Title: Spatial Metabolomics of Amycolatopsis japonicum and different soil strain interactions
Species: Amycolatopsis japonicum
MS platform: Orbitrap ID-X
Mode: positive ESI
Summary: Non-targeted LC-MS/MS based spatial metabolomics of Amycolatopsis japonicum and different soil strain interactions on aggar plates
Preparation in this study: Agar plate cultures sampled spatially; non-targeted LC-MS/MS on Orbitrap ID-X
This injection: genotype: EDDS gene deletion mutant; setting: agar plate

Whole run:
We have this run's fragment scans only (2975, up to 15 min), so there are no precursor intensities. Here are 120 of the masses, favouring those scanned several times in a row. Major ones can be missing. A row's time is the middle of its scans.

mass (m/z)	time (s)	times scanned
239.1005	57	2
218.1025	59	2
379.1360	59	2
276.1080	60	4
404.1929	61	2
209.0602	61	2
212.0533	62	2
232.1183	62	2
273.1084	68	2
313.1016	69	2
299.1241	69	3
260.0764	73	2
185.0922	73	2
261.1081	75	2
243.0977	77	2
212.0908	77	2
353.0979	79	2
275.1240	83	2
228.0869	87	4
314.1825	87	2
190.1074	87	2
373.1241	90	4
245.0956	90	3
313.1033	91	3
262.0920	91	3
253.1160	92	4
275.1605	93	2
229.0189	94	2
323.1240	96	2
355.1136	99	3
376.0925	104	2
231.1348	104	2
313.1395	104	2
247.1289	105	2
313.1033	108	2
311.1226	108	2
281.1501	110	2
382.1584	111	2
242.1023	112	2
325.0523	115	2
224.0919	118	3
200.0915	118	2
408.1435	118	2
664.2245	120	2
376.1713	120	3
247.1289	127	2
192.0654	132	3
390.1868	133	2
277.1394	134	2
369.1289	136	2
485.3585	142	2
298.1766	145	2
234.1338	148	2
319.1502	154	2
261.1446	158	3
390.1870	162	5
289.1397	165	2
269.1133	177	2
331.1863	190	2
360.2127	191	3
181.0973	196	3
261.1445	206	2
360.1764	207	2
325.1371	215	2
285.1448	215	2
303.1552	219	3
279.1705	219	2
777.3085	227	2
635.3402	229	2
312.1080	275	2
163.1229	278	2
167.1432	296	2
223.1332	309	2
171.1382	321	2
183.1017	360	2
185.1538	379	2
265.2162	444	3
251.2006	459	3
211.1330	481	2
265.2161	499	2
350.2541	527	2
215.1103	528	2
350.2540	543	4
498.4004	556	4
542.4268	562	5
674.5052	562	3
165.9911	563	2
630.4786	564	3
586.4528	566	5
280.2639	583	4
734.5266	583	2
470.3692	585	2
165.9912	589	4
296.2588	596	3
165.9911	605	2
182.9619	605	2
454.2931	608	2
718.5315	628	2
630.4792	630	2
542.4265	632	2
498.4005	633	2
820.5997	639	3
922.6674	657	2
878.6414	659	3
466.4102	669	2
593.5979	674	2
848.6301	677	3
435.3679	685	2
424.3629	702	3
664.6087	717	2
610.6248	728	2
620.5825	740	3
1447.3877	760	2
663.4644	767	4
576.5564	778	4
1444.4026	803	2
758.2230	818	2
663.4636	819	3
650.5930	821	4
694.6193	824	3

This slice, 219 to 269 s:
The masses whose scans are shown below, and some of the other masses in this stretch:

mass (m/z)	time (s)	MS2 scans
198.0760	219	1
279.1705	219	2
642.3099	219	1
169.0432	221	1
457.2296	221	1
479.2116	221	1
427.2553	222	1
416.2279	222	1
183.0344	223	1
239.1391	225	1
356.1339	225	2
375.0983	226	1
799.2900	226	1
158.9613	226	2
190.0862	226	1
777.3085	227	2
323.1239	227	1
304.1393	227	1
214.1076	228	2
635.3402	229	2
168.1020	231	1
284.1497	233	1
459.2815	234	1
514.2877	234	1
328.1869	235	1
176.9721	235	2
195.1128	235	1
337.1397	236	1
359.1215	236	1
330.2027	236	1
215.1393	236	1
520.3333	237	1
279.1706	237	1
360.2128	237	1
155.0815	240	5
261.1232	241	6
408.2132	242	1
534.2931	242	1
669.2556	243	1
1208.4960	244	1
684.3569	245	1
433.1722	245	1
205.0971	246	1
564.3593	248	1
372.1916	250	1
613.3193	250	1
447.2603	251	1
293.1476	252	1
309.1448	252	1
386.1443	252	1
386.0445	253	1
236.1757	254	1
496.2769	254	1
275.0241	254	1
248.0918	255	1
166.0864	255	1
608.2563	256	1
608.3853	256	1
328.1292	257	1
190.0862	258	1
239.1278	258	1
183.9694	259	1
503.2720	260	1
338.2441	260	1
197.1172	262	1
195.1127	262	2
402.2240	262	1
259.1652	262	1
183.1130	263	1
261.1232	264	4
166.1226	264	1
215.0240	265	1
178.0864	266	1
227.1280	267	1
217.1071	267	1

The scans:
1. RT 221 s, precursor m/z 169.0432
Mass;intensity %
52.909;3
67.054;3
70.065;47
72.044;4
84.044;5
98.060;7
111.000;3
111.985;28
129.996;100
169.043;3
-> Small ions: 70.065 C4H8N+. Often a marker: 70.065 (proline immonium); isomers are possible.

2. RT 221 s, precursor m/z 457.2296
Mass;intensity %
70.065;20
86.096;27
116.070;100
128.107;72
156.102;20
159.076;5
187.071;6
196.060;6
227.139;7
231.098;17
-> Ion formula probably C20H33N4O8+.
Annotated peaks: 70.065 C4H8N+ | 86.096 C5H12N+ | 116.070 C5H10NO2+ | 128.107 C7H14NO+ | 156.102 C8H14NO2+ | 159.076 C6H11N2O3+ | 187.071 C7H11N2O4+ | 196.060 C9H10NO4+ | 227.139 C11H19N2O3+ | 231.098 C9H15N2O5+

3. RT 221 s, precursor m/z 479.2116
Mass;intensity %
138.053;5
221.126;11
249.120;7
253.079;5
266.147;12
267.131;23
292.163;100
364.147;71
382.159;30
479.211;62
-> Ion C20H32N4NaO8+, likely [M+Na]+ of C20H32N4O8; structure open.
Annotated peaks: 138.053 C5H9NNaO2+ | 221.126 C10H18N2NaO2+ | 253.079 C9H14N2NaO5+ | 266.147 C11H21N3NaO3+ | 267.131 C11H20N2NaO4+ | 292.163 C13H23N3NaO3+ loss of C7H9NO5 | 364.147 C15H23N3NaO6+ loss of C5H9NO2 | 479.211 C20H32N4NaO8+ precursor

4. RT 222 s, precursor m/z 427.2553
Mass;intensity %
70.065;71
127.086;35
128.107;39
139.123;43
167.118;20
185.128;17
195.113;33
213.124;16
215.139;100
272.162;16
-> Ion C20H35N4O6+, likely [M+H]+ of C20H34N4O6; structure open.
Annotated peaks: 70.065 C4H8N+ | 127.086 C6H11N2O+ | 128.107 C7H14NO+ | 139.123 C8H15N2+ | 167.118 C9H15N2O+ | 185.128 C9H17N2O2+ | 195.113 C10H15N2O2+ | 213.124 C10H17N2O3+ | 215.139 C10H19N2O3+
Chance of each structure for C20H34N4O6 [M+H]+: 12% CC(=O)NC(CC(C)C)C(=O)NCC(=O)N1CCCC1C(=O)NC(C(=O)O)C(C)C (in silico) | 88% something else

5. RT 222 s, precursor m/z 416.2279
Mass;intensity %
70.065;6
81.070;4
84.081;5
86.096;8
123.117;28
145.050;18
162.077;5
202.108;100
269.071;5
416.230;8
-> Ion C20H34NO8+, likely [M+H]+ of C20H33NO8; structure open.
Annotated peaks: 70.065 C4H8N+ | 81.070 C6H9+ | 84.081 C5H10N+ | 86.096 C5H12N+ | 123.117 C9H15+ | 145.050 C6H9O4+ | 162.077 C6H12NO4+ | 202.108 C9H16NO4+ | 416.230 C20H34NO8+ precursor
Chance of each structure for C20H33NO8 [M+H]+: 21% COC(=O)CCC(=O)OC1CC(C)(C)N(CCOC(=O)CCC(=O)O)C(C)(C)C1 (in silico) | 79% something else

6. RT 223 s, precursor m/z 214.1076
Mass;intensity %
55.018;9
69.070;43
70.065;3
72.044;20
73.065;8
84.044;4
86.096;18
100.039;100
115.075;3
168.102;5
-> [M+H-H2O]+ of C10H17NO5; a weak lead is 2-(3-carboxypropanoylamino)-3-methylpentanoic acid, CCC(C)C(NC(=O)CCC(=O)O)C(=O)O or something close to it.
Annotated peaks: 55.018 C3H3O+ loss of C7H13NO3 | 69.070 C5H9+ loss of C5H7NO4 | 72.044 C3H6NO+ loss of C7H10O3 | 73.065 C4H9O+ loss of C6H7NO3 | 84.044 C4H6NO+ loss of C6H10O3 | 86.096 C5H12N+ loss of C5H4O4 | 100.039 C4H6NO2+ loss of C6H10O2 | 168.102 C9H14NO2+ loss of CH2O2

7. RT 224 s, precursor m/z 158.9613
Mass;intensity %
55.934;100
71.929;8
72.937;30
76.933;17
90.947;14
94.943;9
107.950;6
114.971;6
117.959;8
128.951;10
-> Reads as salt cluster ion.

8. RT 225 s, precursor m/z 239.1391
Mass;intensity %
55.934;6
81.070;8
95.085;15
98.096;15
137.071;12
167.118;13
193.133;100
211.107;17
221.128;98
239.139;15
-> Ion C12H19N2O3+, likely [M+H]+ of C12H18N2O3; structure open. Class: Diazines.
Annotated peaks: 81.070 C6H9+ loss of C6H10N2O3 | 95.085 C7H11+ loss of C5H8N2O3 | 98.096 C6H12N+ loss of C6H7NO3 | 137.071 C7H9N2O+ loss of C5H10O2 | 167.118 C9H15N2O+ loss of C3H4O2 | 193.133 C11H17N2O+ loss of CH2O2 | 211.107 C10H15N2O3+ loss of C2H4 | 221.128 C12H17N2O2+ loss of H2O | 239.139 C12H19N2O3+ precursor

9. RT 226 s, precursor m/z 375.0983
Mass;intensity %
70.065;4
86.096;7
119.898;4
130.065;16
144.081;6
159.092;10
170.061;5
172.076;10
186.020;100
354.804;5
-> Small ions: 159.092 C10H11N2+, 144.081 C10H10N+, 130.065 C9H8N+, 86.096 C5H12N+. Often a marker: 130.065 (indole methylene); isomers are possible. Formula candidates: C16H20N2NaO5S+, score 0.13.

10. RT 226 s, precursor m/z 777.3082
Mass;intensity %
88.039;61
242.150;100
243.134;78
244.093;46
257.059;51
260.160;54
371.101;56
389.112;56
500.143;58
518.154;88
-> Small ions: 88.039 C3H6NO2+.

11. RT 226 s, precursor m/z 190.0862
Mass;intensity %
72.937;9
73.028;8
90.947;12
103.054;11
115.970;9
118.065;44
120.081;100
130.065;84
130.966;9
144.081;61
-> Ion C11H12NO2+, likely [M+H]+ of C11H11NO2; structure open.
Annotated peaks: 73.028 C3H5O2+ loss of C8H7N | 103.054 C8H7+ loss of C3H5NO2 | 118.065 C8H8N+ loss of C3H4O2 | 120.081 C8H10N+ loss of C3H2O2 | 130.065 C9H8N+ loss of C2H4O2 | 144.081 C10H10N+ loss of CH2O2

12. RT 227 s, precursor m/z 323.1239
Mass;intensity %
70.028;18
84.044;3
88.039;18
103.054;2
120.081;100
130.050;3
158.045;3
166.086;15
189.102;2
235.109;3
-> Ion C15H19N2O6+, likely [M+H]+ of C15H18N2O6; structure open. Class: Carboxylic acids and derivatives.
Annotated peaks: 70.028 C3H4NO+ | 88.039 C3H6NO2+ | 120.081 C8H10N+ | 166.086 C9H12NO2+ loss of C6H7NO4
Chance of each structure for C15H18N2O6 [M+H]+: 21% CC(=O)NC(CC(=O)O)C(=O)NC(Cc1ccccc1)C(=O)O (in silico) | 79% something else

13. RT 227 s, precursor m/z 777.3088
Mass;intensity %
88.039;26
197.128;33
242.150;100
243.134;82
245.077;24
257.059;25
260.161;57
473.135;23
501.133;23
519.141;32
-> Small ions: 88.039 C3H6NO2+.

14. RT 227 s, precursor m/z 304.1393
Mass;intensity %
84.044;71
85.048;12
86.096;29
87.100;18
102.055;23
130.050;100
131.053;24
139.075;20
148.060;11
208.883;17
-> Ion C13H22NO7+, likely [M+H]+ of C13H21NO7; structure open. Class: Carboxylic acids and derivatives.
Annotated peaks: 84.044 C4H6NO+ | 86.096 C5H12N+ | 102.055 C4H8NO2+ | 130.050 C5H8NO3+ loss of C8H14O4 | 139.075 C8H11O2+ loss of C5H11NO5 | 148.060 C5H10NO4+ loss of C8H12O3
Chance of each structure for C13H21NO7 [M+H]+: 19% O=C(O)CCCCCCC(=O)NC(CCC(=O)O)C(=O)O (in silico) | 3% 2-[[(4S)-4-carboxy-5-methylhexanoyl]amino]pentanedioic acid, CC(C)C(CCC(=O)NC(CCC(=O)O)C(=O)O)C(=O)O | 78% something else

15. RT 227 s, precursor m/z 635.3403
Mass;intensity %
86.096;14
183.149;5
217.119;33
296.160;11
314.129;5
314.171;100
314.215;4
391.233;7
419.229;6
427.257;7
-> Ion C30H47N6O9+, likely [M+H]+ of C30H46N6O9; structure open.
Annotated peaks: 86.096 C5H12N+ | 183.149 C10H19N2O+ | 296.160 C14H22N3O4+ | 314.171 C14H24N3O5+
Chance of each structure for C30H46N6O9 [M+H]+: 13% CC(C)CC(NC(=O)C1CCCN1C(=O)C1CCC(=O)N1)C(=O)N1CCCC1C(=O)N1CCCC1C(=O)NC(C(=O)O)C(C)O (in silico) | 3% CCC(C)C(NC(=O)C1CCCN1C(=O)C1CCC(=O)N1)C(=O)N1CCCC1C(=O)N1CCCC1C(=O)NC(C(=O)O)C(C)O (in silico) | 84% something else

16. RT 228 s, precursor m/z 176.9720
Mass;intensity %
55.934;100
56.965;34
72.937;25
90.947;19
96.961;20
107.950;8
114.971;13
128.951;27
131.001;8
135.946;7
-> Reads as inorganic or metal-containing ion.

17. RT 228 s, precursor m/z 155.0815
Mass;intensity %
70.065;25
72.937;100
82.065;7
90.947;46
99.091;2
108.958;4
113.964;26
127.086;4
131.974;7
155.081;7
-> Ion formula probably C7H11N2O2+. Much of the strong signal is not assigned to this ion.

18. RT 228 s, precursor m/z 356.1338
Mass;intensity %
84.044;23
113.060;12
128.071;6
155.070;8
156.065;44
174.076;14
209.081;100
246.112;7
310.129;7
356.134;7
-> Ion C16H22NO8+, likely [M+H]+ of C16H21NO8; structure open. Class: Carboxylic acids and derivatives.
Annotated peaks: 84.044 C4H6NO+ | 113.060 C6H9O2+ | 128.071 C6H10NO2+ | 155.070 C8H11O3+ | 156.065 C7H10NO3+ | 174.076 C7H12NO4+ loss of C9H10O4 | 209.081 C11H13O4+ loss of C5H9NO4 | 246.112 C14H16NO3+ loss of C2H6O5 | 310.129 C15H20NO6+ loss of CH2O2 | 356.134 C16H22NO8+ precursor

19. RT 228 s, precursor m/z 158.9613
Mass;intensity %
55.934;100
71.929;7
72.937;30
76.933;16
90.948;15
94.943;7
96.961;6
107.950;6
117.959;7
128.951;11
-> Reads as salt cluster ion.

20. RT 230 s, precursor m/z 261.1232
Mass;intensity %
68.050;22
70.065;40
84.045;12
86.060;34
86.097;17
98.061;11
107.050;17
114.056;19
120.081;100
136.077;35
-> Ion C14H17N2O3+, likely [M+H]+ of C14H16N2O3; structure open. Class: Carboxylic acids and derivatives.
Annotated peaks: 68.050 C4H6N+ loss of C10H11NO3 | 70.065 C4H8N+ loss of C10H9NO3 | 84.045 C4H6NO+ loss of C10H11NO2 | 86.060 C4H8NO+ loss of C10H9NO2 | 86.097 C5H12N+ loss of C9H5NO3 | 98.061 C5H8NO+ loss of C9H9NO2 | 107.050 C7H7O+ loss of C7H10N2O2 | 114.056 C5H8NO2+ loss of C9H9NO | 120.081 C8H10N+ loss of C6H7NO3
Chance of each structure for C14H16N2O3 [M+H]+: 28% cyclo(Phe-4-Hyp), O=C1C(Cc2ccccc2)N=C(O)C2CC(O)CN12 | 25% cyclo(tyrosyl-prolyl), O=C1NC(Cc2ccc(O)cc2)C(=O)N2CCCC12 | 12% cyclo(-L-Phe-D-6-Hyp), O=C1C(Cc2ccccc2)N=C(O)C2(O)CCCN12 | 35% something else

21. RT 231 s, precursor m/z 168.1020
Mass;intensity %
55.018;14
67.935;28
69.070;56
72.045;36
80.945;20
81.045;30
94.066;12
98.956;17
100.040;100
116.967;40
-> Composition C9H14NO2+; not identified further. Possibly formed in the source.
Annotated peaks: 55.018 C3H3O+ loss of C6H11NO | 69.070 C5H9+ loss of C4H5NO2 | 72.045 C3H6NO+ loss of C6H8O | 94.066 C6H8N+ loss of C3H6O2 | 100.040 C4H6NO2+ loss of C5H8

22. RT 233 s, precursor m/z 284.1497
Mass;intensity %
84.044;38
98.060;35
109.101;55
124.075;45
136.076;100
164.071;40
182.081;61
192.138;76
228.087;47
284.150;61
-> Composition C14H22NO5+; not identified further. Class: Carboxylic acids and derivatives.
Annotated peaks: 84.044 C4H6NO+ | 98.060 C5H8NO+ loss of C9H14O4 | 109.101 C8H13+ loss of C6H9NO5 | 124.075 C7H10NO+ loss of C7H12O4 | 136.076 C8H10NO+ loss of C6H12O4 | 164.071 C9H10NO2+ loss of C5H12O3 | 182.081 C9H12NO3+ loss of C5H10O2 | 192.138 C12H18NO+ loss of C2H4O4 | 228.087 C10H14NO5+ loss of C4H8 | 284.150 C14H22NO5+ precursor

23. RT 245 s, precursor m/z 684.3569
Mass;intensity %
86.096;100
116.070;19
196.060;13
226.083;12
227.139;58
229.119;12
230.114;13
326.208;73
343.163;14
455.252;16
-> Small ions: 116.070 C5H10NO2+, 86.096 C5H12N+. Often a marker: 86.096 (leucine or isoleucine immonium); isomers are possible.

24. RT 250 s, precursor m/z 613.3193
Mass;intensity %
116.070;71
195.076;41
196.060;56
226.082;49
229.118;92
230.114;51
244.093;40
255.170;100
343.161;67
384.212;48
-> Small ions: 116.070 C5H10NO2+.

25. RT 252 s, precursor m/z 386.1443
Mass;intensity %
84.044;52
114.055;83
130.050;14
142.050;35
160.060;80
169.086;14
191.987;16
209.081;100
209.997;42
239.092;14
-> Formula candidates: C17H24NO9+, score 0.84. If C17H24NO9+: fragment formulas: 239.092 C12H15O5+, 209.081 C11H13O4+, 169.086 C9H13O3+, 160.060 C6H10NO4+.

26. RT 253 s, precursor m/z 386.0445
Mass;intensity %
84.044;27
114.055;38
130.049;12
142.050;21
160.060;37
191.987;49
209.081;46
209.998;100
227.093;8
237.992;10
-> Small ions: 160.060 C6H10NO4+, 142.050 C6H8NO3+, 130.049 C5H8NO3+, 114.055 C5H8NO2+, 84.044 C4H6NO+. Often a marker: 84.044 (glutamate or glutamine fragment); isomers are possible.

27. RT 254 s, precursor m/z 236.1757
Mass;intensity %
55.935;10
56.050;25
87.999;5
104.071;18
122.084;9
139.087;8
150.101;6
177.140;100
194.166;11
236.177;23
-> Ion formula probably C13H22N3O+. The call may need more than this one scan.

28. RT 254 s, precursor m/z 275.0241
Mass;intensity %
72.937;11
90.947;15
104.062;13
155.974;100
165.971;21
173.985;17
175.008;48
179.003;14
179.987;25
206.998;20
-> Reads as iron adduct ion (FeC12H13NO3+).

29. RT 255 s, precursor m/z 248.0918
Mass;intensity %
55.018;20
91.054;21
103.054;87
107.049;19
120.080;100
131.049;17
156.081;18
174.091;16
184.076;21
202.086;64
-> [M+H-H2O]+ of C13H15NO5; best candidate, uncertain: N-succinyl-phenylalanine, O=C(O)CCC(=O)NC(Cc1ccccc1)C(=O)O.
Annotated peaks: 55.018 C3H3O+ loss of C10H11NO3 | 91.054 C7H7+ loss of C6H7NO4 | 103.054 C8H7+ loss of C5H7NO4 | 107.049 C7H7O+ loss of C6H7NO3 | 120.080 C8H10N+ loss of C5H4O4 | 131.049 C9H7O+ loss of C4H7NO3 | 156.081 C11H10N+ loss of C2H4O4 | 174.091 C11H12NO+ loss of C2H2O3 | 184.076 C12H10NO+ loss of CH2O2 + H2O | 202.086 C12H12NO2+ loss of CH2O2
Chance of each structure: 53% N-succinyl-phenylalanine, O=C(O)CCC(=O)NC(Cc1ccccc1)C(=O)O as [M+H-H2O]+ | 10% 2-(2,5-dioxopyrrolidin-1-yl)-3-phenylpropanoic acid, O=C(O)C(Cc1ccccc1)N1C(=O)CCC1=O as [M+H]+ | 37% something else

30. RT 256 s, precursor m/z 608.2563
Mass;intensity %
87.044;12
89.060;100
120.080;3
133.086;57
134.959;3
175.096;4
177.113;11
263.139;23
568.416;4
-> Small ions: 133.086 C6H13O3+, 89.060 C4H9O2+, 87.044 C4H7O2+. Often a marker: 133.086 (polyethylene glycol unit), 89.060 (polyethylene glycol unit); isomers are possible.

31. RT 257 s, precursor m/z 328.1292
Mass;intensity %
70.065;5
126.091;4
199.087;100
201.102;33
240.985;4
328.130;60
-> Ion formula probably C17H18N3O4+.
Annotated peaks: 70.065 C4H8N+ | 126.091 C7H12NO+ | 199.087 C12H11N2O+ loss of C5H7NO3 | 201.102 C12H13N2O+ loss of C5H5NO3 | 328.130 C17H18N3O4+ precursor

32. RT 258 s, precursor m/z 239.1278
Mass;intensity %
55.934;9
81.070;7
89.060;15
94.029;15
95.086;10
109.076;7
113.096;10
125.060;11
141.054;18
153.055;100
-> Ion C13H19O4+, likely [M+H]+ of C13H18O4; structure open.
Annotated peaks: 81.070 C6H9+ loss of C7H10O4 | 89.060 C4H9O2+ loss of C9H10O2 | 95.086 C7H11+ loss of C6H8O4 | 113.096 C7H13O+ loss of C6H6O3 | 125.060 C7H9O2+ loss of C6H10O2 | 141.054 C7H9O3+ loss of C6H10O | 153.055 C8H9O3+ loss of C5H10O

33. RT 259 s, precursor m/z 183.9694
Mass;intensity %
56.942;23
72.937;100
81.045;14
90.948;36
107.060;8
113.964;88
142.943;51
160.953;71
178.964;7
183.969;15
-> Reads as inorganic or metal-containing ion.

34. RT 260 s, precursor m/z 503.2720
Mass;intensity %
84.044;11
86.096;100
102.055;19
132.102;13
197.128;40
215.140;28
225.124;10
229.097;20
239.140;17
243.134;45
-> [M+H]+ of C22H38N4O9; a weak lead is CC(C)CC(N)C(=O)NC(CCC(=O)O)C(=O)NC(CCC(=O)O)C(=O)NC(CC(C)C)C(=O)O or something close to it.
Annotated peaks: 84.044 C4H6NO+ | 86.096 C5H12N+ | 102.055 C4H8NO2+ | 132.102 C6H14NO2+ | 197.128 C10H17N2O2+ | 215.140 C10H19N2O3+ | 225.124 C11H17N2O3+ | 229.097 C13H13N2O2+ | 243.134 C11H19N2O4+
Chance of each structure for C22H38N4O9 [M+H]+: 17% CC(C)CC(N)C(=O)NC(CCC(=O)O)C(=O)NC(CCC(=O)O)C(=O)NC(CC(C)C)C(=O)O | 83% something else

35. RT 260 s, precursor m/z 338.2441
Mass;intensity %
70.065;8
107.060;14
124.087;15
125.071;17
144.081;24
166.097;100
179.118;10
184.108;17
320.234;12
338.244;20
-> Ion C18H32N3O3+, likely [M+H]+ of C18H31N3O3; structure open.
Annotated peaks: 70.065 C4H8N+ | 107.060 C6H7N2+ | 124.087 C6H10N3+ | 125.071 C6H9N2O+ | 144.081 C10H10N+ | 166.097 C8H12N3O+ loss of C10H20O2 | 179.118 C10H15N2O+ loss of C8H17NO2 | 184.108 C8H14N3O2+ loss of C10H18O | 338.244 C18H32N3O3+ precursor

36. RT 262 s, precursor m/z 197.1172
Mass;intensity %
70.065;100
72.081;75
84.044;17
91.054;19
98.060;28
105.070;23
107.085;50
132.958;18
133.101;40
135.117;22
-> Neutral losses: CH2O2 + H2O to 133.101. Small ions: 135.117 C10H15+, 133.101 C10H13+, 107.085 C8H11+, 105.070 C8H9+, 91.054 C7H7+, 72.081 C4H10N+. Often a marker: 91.054 (benzyl or tropylium); isomers are possible.

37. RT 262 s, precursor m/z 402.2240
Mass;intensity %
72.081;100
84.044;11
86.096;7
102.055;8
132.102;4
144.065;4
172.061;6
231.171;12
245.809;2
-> Ion C18H32N3O7+, likely [M+H]+ of C18H31N3O7; structure open.
Annotated peaks: 72.081 C4H10N+ | 84.044 C4H6NO+ | 86.096 C5H12N+ | 102.055 C4H8NO2+ | 132.102 C6H14NO2+ | 172.061 C7H10NO4+ | 231.171 C11H23N2O3+ loss of C7H9NO4

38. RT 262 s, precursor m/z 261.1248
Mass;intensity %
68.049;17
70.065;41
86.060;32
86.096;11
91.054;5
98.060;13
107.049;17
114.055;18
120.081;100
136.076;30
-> Ion C14H17N2O3+, likely [M+H]+ of C14H16N2O3; structure open. Class: Carboxylic acids and derivatives.
Annotated peaks: 68.049 C4H6N+ loss of C10H11NO3 | 70.065 C4H8N+ loss of C10H9NO3 | 86.060 C4H8NO+ loss of C10H9NO2 | 86.096 C5H12N+ loss of C9H5NO3 | 91.054 C7H7+ loss of C7H10N2O3 | 98.060 C5H8NO+ loss of C9H9NO2 | 107.049 C7H7O+ loss of C7H10N2O2 | 114.055 C5H8NO2+ loss of C9H9NO | 120.081 C8H10N+ loss of C6H7NO3 | 136.076 C8H10NO+ loss of C6H7NO2

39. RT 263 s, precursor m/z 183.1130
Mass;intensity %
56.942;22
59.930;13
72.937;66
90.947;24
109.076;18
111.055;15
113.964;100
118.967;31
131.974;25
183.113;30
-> Ion formula probably C9H15N2O2+. Another ion of the same compound would help confirm this. Much of the strong signal is not assigned to this ion.

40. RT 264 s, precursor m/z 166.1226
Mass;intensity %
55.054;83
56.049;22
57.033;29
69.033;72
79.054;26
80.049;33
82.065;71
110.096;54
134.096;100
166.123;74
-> Composition C10H16NO+; not identified further.
Annotated peaks: 55.054 C4H7+ loss of C6H9NO | 56.049 C3H6N+ loss of C7H10O | 57.033 C3H5O+ loss of C7H11N | 69.033 C4H5O+ loss of C6H11N | 79.054 C6H7+ loss of C4H9NO | 80.049 C5H6N+ loss of C5H10O | 82.065 C5H8N+ loss of C5H8O | 110.096 C7H12N+ loss of C3H4O | 134.096 C9H12N+ loss of CH4O | 166.123 C10H16NO+ precursor

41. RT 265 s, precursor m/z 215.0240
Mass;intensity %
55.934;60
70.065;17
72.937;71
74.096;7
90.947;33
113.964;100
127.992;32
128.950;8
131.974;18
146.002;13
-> Reads as inorganic or metal-containing ion.

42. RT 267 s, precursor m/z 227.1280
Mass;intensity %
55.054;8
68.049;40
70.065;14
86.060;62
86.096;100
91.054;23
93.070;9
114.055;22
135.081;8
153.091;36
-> Small ions: 153.091 C9H13O2+, 135.081 C9H11O+, 93.070 C7H9+, 91.054 C7H7+, 86.096 C5H12N+, 70.065 C4H8N+, 68.049 C4H6N+, 55.054 C4H7+. Often a marker: 91.054 (benzyl or tropylium), 86.096 (leucine or isoleucine immonium); isomers are possible.

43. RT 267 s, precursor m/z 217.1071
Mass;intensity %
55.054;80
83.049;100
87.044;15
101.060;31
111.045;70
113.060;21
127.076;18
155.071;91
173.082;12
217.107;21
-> Ion C10H17O5+, likely [M+H]+ of C10H16O5; structure open.
Annotated peaks: 55.054 C4H7+ loss of C6H10O5 | 83.049 C5H7O+ loss of C5H10O4 | 87.044 C4H7O2+ loss of C6H10O3 | 101.060 C5H9O2+ loss of C5H8O3 | 111.045 C6H7O2+ loss of C4H10O3 | 113.060 C6H9O2+ loss of C4H8O3 | 127.076 C7H11O2+ loss of C3H6O3 | 155.071 C8H11O3+ loss of C2H6O2 | 217.107 C10H17O5+ precursor

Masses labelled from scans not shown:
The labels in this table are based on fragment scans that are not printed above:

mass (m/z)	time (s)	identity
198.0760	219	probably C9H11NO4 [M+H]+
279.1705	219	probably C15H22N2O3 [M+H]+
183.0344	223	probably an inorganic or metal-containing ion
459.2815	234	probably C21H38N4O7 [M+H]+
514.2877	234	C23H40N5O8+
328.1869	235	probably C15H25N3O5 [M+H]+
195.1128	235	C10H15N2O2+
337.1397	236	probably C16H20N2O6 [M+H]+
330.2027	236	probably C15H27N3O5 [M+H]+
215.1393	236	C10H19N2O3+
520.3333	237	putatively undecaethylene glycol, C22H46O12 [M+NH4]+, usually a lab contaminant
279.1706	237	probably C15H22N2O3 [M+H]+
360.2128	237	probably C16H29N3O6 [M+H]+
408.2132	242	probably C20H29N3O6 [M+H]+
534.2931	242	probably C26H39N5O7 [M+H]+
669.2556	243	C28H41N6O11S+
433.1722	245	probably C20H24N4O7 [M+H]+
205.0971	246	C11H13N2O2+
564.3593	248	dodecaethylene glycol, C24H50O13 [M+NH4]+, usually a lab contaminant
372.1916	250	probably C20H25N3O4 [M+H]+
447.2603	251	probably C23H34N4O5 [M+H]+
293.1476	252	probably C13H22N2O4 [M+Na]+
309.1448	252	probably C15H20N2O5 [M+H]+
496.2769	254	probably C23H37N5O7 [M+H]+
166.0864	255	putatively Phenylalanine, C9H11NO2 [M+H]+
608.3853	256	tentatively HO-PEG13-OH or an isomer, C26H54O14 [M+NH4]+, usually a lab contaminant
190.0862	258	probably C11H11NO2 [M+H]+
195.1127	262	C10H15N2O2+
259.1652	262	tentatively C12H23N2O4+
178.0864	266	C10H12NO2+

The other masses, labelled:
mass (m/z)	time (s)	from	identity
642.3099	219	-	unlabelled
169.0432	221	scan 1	unlabelled
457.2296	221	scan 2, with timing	probably [M+H]+ of the molecule that gives 479.2116 (C20H32N4O8)
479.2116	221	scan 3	probably C20H32N4O8 [M+Na]+
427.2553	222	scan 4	probably C20H34N4O6 [M+H]+
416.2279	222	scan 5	probably C20H33NO8 [M+H]+
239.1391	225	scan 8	probably C12H18N2O3 [M+H]+
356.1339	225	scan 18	probably C16H21NO8 [M+H]+
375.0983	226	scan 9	unlabelled
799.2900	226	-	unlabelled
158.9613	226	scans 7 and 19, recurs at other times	probably a salt cluster ion (perhaps background, or a peak's tail)
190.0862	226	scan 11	probably C11H11NO2 [M+H]+
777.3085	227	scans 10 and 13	unlabelled
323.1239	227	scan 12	probably C15H18N2O6 [M+H]+
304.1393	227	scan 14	probably C13H21NO7 [M+H]+
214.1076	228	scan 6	tentatively 2-(3-carboxypropanoylamino)-3-methylpentanoic acid or an isomer, C10H17NO5 [M+H-H2O]+
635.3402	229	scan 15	probably C30H46N6O9 [M+H]+
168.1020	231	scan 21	C9H14NO2+
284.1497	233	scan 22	C14H22NO5+
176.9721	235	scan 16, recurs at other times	probably an inorganic or metal-containing ion (perhaps background, or a peak's tail)
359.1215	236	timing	probably [M+Na]+ of the molecule that gives 337.1397 (C16H20N2O6)
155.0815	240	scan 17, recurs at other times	tentatively C7H11N2O2+ (the spectrum may be mixed) (perhaps background, or a peak's tail)
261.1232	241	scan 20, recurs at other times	probably C14H16N2O3 [M+H]+ (perhaps background, or a peak's tail)
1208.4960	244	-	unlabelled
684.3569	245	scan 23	unlabelled
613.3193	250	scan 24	unlabelled
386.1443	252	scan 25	unlabelled
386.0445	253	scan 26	unlabelled
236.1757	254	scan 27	tentatively C13H22N3O+
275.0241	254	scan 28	probably an iron adduct ion
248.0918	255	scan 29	tentatively N-succinyl-phenylalanine, C13H15NO5 [M+H-H2O]+
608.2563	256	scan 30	unlabelled
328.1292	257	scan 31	tentatively C17H18N3O4+
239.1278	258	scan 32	probably C13H18O4 [M+H]+
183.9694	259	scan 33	probably an inorganic or metal-containing ion
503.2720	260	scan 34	tentatively CC(C)CC(N)C(=O)NC(CCC(=O)O)C(=O)NC(CCC(=O)O)C(=O)NC(CC(C)C)C(=O)O or an isomer, C22H38N4O9 [M+H]+
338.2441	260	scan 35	probably C18H31N3O3 [M+H]+
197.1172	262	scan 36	unlabelled
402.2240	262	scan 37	probably C18H31N3O7 [M+H]+
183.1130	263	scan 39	tentatively C9H15N2O2+ (the spectrum may be mixed)
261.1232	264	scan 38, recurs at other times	probably C14H16N2O3 [M+H]+ (perhaps background, or a peak's tail)
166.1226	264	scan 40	C10H16NO+
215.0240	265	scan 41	probably an inorganic or metal-containing ion
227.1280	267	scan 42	unlabelled
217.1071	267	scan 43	probably C10H16O5 [M+H]+

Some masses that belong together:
- At 221 s, 2 masses probably come from one molecule, C20H32N4O8: 479.2116 [M+Na]+ and 457.2296 [M+H]+.
- At 236 s, 2 masses probably come from one molecule, C16H20N2O6: 337.1397 [M+H]+ and 359.1215 [M+Na]+.